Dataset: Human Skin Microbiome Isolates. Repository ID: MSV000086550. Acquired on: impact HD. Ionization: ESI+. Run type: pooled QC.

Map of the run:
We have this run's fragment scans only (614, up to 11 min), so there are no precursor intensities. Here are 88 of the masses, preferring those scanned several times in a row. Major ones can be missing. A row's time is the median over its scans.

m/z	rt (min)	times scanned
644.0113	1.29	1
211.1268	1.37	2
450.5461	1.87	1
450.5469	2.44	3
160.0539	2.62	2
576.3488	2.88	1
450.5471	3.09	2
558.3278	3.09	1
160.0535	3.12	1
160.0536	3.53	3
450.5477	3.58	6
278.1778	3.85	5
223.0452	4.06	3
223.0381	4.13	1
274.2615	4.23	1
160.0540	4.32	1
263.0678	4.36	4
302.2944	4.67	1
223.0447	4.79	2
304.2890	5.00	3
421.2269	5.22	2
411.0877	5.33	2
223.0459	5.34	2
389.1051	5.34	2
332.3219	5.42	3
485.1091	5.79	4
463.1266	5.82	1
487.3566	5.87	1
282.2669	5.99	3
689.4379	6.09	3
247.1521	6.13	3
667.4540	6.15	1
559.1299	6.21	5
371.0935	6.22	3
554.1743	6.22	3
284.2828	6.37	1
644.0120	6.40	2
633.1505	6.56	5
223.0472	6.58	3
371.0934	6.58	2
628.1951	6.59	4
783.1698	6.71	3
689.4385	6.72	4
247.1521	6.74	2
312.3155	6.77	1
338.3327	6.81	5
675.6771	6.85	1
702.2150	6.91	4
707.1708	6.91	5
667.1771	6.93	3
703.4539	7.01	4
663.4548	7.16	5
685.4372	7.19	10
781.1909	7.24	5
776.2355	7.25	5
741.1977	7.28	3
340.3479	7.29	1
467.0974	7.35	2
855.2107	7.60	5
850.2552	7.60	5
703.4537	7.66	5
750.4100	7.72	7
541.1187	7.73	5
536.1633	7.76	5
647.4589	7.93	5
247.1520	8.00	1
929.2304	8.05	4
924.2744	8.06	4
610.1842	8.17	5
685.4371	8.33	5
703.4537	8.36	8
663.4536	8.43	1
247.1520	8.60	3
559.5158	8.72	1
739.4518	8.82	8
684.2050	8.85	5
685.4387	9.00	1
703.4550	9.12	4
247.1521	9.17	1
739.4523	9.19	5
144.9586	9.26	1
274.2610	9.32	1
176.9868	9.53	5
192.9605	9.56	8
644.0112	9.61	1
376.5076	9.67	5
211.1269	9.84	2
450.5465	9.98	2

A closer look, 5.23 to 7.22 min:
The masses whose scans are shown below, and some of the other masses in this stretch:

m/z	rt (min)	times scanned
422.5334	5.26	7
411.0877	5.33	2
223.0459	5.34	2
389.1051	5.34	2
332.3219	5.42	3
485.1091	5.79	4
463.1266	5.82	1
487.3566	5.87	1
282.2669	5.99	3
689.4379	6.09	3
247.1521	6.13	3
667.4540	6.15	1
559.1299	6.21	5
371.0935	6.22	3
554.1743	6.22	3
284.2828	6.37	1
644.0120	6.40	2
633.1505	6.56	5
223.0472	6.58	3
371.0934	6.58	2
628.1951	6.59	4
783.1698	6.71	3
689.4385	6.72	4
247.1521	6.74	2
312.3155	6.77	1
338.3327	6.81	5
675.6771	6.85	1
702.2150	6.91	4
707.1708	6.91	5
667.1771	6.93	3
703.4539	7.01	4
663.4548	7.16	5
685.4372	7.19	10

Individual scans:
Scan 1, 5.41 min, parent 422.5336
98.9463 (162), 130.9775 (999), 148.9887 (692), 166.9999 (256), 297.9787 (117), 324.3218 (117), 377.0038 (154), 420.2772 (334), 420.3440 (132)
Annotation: Reads as inorganic or metal-containing ion.

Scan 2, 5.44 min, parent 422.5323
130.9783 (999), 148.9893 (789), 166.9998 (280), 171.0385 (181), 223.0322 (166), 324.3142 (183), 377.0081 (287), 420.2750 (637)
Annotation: Reads as inorganic or metal-containing ion.

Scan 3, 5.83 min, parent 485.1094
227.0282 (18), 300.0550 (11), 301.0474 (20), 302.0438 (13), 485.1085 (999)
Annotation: Reads as siloxane background ion. This scan alone may not settle the call.

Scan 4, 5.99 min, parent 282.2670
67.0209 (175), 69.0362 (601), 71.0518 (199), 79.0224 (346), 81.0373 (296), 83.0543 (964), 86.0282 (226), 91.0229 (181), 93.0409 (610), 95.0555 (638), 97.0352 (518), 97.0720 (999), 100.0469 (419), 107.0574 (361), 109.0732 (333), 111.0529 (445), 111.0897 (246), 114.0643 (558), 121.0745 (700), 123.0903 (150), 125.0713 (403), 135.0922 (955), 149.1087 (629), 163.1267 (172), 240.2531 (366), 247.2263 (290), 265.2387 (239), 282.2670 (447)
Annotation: No confident match or formula.

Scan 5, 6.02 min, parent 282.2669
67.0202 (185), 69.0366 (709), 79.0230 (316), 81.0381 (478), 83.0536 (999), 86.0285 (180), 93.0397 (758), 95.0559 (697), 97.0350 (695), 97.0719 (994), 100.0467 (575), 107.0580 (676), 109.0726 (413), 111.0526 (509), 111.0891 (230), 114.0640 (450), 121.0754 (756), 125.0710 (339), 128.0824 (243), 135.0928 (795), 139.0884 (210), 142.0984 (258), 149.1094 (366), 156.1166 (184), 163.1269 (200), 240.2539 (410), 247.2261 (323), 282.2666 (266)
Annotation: No confident match or formula.

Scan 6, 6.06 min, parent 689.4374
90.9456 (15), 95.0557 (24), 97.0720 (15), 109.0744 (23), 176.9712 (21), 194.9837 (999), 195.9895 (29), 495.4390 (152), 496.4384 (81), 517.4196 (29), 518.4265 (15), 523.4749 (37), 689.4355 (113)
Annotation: Tentative composition C34H67NaO10P+.
Peaks: 495.4390: C29H60NaO4+; 689.4355: precursor

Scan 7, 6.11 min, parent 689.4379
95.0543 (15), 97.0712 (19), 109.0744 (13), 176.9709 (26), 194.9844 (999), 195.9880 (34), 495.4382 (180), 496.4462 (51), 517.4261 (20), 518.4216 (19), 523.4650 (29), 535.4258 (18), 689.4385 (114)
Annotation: Tentative composition C34H67NaO10P+.
Peaks: 495.4382: C29H60NaO4+; 689.4385: precursor

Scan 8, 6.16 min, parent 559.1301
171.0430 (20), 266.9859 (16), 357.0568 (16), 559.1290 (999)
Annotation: Tentative composition C26H25ClN6NaO3S+. This scan alone may not settle the call.
Candidates for C26H25ClN6O3S [M+Na]+, with the chance of each: 0.08 N#CCCN(C1CCCC1)S(=O)(=O)c1ccc(Nc2ncc3c(n2)-c2ccc(Cl)cc2NC(=O)C3)cc1; 0.03 [C-]#[N+]CCN(C1CCCC1)S(=O)(=O)c1ccc(Nc2ncc3c(n2)-c2ccc(Cl)cc2NC(=O)C3)cc1; 0.89 none of these

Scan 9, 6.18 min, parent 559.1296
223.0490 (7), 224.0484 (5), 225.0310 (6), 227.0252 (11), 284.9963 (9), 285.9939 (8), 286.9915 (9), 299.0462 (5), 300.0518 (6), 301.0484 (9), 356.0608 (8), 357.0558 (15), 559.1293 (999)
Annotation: Tentative composition C26H25ClN6NaO3S+. This scan alone may not settle the call.
Candidates for C26H25ClN6O3S [M+Na]+, with the chance of each: 0.08 N#CCCN(C1CCCC1)S(=O)(=O)c1ccc(Nc2ncc3c(n2)-c2ccc(Cl)cc2NC(=O)C3)cc1; 0.03 [C-]#[N+]CCN(C1CCCC1)S(=O)(=O)c1ccc(Nc2ncc3c(n2)-c2ccc(Cl)cc2NC(=O)C3)cc1; 0.89 none of these
Peaks: 224.0484: C9H10N3O2S+; 559.1293: precursor

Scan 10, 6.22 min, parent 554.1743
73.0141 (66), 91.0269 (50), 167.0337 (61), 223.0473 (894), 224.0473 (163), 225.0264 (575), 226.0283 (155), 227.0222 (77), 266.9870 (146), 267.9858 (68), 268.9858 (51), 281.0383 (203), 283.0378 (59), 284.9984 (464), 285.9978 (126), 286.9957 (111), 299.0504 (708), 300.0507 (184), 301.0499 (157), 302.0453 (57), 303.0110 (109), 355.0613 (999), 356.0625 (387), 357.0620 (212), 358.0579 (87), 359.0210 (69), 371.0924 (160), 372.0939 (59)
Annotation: Tentative composition C26H29ClN7O3S+. Another ion of the same compound would help confirm this.
Peaks: 227.0222: C9H8ClN2O3+; 299.0504: C14H16ClO3S+; 355.0613: C15H11N6O3S+; 357.0620: C16H12ClN5O3+•; 371.0924: C16H15N6O3S+

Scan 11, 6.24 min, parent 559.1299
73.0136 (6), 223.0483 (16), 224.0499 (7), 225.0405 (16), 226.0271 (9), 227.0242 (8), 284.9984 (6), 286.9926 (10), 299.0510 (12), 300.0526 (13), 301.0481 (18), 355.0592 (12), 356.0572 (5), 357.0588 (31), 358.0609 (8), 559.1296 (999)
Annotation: Tentative composition C26H25ClN6NaO3S+. This scan alone may not settle the call.
Candidates for C26H25ClN6O3S [M+Na]+, with the chance of each: 0.08 N#CCCN(C1CCCC1)S(=O)(=O)c1ccc(Nc2ncc3c(n2)-c2ccc(Cl)cc2NC(=O)C3)cc1; 0.03 [C-]#[N+]CCN(C1CCCC1)S(=O)(=O)c1ccc(Nc2ncc3c(n2)-c2ccc(Cl)cc2NC(=O)C3)cc1; 0.89 none of these
Peaks: 223.0483: C11H8N2NaO2+; 357.0588: C22H13O3S+; 559.1296: precursor

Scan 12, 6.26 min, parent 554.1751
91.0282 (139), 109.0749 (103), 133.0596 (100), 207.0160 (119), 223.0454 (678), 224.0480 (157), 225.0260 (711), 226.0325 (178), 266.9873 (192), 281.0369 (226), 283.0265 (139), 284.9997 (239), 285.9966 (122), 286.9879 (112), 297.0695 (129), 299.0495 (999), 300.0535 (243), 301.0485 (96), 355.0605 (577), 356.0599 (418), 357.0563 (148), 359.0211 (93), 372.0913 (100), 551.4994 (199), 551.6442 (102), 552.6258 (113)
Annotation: Tentative composition C26H29ClN7O3S+. Another ion of the same compound would help confirm this.
Peaks: 91.0282: C5H3N2+; 226.0325: C13H8NOS+; 266.9873: C12H8ClO3S+; 283.0265: C15H8ClN2O2+; 301.0485: C14H10ClN4O2+; 355.0605: C15H11N6O3S+; 357.0563: C17H14ClN4OS+; 372.0913: C20H14N5OS+

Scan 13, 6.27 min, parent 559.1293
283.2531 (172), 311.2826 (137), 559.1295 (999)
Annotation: Tentative composition C26H25ClN6NaO3S+. This scan alone may not settle the call.

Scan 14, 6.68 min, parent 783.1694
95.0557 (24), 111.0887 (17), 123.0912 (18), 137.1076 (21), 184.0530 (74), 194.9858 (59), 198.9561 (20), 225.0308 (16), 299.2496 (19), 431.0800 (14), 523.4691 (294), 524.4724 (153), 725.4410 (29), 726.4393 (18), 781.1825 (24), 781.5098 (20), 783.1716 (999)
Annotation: Unknown.

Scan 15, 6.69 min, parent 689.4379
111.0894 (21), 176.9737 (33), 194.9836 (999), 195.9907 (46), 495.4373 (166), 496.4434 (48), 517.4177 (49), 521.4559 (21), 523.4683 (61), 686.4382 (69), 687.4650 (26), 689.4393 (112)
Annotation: Tentative composition C34H67NaO10P+.
Peaks: 495.4373: C29H60NaO4+; 523.4683: C31H64NaO4+; 689.4393: precursor

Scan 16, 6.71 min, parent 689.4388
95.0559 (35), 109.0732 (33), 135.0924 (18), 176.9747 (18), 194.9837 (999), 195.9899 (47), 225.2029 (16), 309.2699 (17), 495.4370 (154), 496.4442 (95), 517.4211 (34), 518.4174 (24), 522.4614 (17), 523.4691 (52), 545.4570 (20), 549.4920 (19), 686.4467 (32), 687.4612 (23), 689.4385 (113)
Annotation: Tentative composition C34H67NaO10P+.
Peaks: 495.4370: C29H60NaO4+; 523.4691: C31H64NaO4+; 689.4385: precursor

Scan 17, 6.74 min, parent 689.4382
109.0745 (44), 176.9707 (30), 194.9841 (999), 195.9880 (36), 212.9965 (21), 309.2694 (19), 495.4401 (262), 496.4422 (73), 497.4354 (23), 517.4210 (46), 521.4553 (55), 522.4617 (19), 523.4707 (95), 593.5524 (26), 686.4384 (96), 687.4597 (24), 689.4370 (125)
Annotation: Tentative composition C34H67NaO10P+.
Peaks: 517.4210: C31H58NaO4+; 689.4370: precursor

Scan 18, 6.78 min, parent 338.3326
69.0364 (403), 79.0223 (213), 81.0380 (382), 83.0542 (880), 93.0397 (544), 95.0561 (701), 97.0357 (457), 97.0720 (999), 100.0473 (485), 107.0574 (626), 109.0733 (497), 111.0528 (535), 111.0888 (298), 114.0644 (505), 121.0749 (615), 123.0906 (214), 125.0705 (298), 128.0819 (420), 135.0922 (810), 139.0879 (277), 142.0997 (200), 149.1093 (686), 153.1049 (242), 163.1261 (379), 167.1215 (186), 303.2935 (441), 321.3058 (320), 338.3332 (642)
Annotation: Precursor loses NH3 to 321.3058.

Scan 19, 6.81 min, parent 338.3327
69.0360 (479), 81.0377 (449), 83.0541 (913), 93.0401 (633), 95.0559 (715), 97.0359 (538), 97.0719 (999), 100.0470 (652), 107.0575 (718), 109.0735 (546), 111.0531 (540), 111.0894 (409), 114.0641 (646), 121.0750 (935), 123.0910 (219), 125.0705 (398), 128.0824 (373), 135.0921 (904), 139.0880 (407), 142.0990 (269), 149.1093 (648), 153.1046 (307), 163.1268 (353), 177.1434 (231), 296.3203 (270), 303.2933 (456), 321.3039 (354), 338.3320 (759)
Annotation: Not annotated.

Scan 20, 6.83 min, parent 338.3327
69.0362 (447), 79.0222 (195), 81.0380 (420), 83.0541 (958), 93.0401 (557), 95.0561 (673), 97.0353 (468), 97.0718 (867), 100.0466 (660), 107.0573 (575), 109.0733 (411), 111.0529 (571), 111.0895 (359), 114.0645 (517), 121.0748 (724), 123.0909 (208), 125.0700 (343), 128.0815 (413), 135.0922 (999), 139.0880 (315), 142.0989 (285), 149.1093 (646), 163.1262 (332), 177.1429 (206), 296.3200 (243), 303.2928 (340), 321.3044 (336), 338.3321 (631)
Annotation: Precursor loses NH3 to 321.3044.

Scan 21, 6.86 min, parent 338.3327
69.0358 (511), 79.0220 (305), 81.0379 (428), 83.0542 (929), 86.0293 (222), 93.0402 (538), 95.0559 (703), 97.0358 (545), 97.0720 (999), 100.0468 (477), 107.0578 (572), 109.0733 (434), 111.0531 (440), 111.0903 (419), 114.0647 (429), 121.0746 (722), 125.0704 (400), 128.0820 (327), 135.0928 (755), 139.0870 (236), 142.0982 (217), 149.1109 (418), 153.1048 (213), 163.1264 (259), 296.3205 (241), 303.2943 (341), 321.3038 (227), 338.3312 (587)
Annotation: Precursor loses H2O + NH3 to 303.2943, C2H2O to 296.3205.

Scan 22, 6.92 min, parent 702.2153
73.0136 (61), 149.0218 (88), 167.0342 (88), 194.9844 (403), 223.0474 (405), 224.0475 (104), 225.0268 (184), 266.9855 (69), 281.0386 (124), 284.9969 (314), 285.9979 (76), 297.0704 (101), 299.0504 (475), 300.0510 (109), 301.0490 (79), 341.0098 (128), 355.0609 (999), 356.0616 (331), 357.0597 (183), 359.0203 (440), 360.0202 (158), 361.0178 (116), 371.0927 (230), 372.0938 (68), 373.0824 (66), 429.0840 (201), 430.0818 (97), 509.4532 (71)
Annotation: Candidate ion formulas, none certain: C32H36N3O15+, score 0.33.

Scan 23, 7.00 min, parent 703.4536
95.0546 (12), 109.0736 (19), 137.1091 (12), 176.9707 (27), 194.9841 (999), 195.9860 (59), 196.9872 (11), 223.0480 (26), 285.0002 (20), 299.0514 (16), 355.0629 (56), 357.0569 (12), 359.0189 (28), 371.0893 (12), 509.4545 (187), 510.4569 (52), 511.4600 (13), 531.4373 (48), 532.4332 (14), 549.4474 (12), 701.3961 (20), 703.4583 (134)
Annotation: Tentative composition C35H69NaO10P+.
Peaks: 509.4545: C30H62NaO4+; 531.4373: C32H60NaO4+; 703.4583: precursor

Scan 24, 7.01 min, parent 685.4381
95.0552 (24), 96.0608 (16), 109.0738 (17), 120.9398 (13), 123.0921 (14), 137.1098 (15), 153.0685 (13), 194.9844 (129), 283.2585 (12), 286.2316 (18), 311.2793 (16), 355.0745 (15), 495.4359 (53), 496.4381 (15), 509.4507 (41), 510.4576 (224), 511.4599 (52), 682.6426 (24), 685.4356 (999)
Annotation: The ion is C42H63NaO4P+. Another ion of the same compound would help confirm this.

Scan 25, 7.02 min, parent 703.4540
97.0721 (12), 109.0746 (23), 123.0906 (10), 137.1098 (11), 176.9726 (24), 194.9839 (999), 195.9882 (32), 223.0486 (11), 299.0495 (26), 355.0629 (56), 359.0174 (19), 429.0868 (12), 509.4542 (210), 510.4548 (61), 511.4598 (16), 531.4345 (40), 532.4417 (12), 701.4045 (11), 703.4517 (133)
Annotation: Tentative composition C35H69NaO10P+.
Peaks: 509.4542: C30H62NaO4+; 703.4517: precursor

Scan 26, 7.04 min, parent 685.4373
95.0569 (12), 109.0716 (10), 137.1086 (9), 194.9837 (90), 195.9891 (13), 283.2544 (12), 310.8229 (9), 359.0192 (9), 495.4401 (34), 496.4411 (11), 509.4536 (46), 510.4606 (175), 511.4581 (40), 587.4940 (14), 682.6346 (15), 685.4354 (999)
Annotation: The ion is C42H63NaO4P+. Another ion of the same compound would help confirm this.

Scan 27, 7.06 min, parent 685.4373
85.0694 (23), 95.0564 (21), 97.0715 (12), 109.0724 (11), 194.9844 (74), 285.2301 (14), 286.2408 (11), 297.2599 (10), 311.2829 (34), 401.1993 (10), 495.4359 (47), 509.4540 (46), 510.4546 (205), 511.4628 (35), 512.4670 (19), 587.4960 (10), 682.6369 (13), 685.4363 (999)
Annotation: Tentative composition C37H67O7P2+. This scan alone may not settle the call.
Peaks: 401.1993: C20H35O4P2+; 685.4363: precursor

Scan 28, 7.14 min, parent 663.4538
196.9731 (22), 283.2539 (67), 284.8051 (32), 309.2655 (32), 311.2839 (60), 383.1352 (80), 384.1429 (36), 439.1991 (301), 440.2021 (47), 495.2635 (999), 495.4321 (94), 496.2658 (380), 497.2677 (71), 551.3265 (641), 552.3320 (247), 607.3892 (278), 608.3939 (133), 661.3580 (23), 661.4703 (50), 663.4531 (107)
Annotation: Tris(2,4-di-tert-butylphenyl)phosphate, C42H63O4P, [M+H]+, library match (level 2). SMILES CC(C)(C)c1ccc(OP(=O)(Oc2ccc(C(C)(C)C)cc2C(C)(C)C)Oc2ccc(C(C)(C)C)cc2C(C)(C)C)c(C(C)(C)C)c1.
Peaks: 551.3265: C34H48O4P+; 607.3892: C38H56O4P+; 663.4531: precursor

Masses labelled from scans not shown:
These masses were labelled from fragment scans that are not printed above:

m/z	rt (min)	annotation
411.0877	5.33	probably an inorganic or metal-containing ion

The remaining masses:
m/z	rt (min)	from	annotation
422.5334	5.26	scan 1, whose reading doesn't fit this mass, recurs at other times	unassigned (perhaps background, or a peak's tail)
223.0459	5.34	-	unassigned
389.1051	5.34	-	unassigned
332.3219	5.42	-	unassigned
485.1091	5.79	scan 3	probably a siloxane background ion
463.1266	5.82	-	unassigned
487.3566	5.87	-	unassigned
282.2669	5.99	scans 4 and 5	unassigned
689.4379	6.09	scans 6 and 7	tentatively C34H67NaO10P+
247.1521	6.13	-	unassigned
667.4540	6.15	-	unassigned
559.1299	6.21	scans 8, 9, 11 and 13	tentatively C26H25ClN6NaO3S+
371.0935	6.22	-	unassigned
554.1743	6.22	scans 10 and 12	tentatively C26H29ClN7O3S+
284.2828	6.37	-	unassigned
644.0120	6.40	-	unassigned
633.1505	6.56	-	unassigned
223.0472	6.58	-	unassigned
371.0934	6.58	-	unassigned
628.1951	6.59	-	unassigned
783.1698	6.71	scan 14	unassigned
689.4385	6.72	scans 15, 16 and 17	tentatively C34H67NaO10P+
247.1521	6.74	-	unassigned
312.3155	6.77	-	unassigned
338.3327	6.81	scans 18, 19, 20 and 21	unassigned
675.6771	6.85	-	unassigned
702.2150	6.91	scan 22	unassigned
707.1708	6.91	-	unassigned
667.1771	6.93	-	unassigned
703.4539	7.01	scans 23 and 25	tentatively C35H69NaO10P+
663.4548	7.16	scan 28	putatively Tris(2,4-di-tert-butylphenyl)phosphate, C42H63O4P [M+H]+, usually a lab contaminant
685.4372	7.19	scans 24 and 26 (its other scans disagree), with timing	probably [M+Na]+ of the molecule that gives 663.4548 (putatively Tris(2,4-di-tert-butylphenyl)phosphate), usually a lab contaminant

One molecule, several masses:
- At 7.16 min, 2 masses probably come from one molecule, putatively Tris(2,4-di-tert-butylphenyl)phosphate (C42H63O4P), usually a lab contaminant: 663.4548 [M+H]+ and 685.4372 [M+Na]+.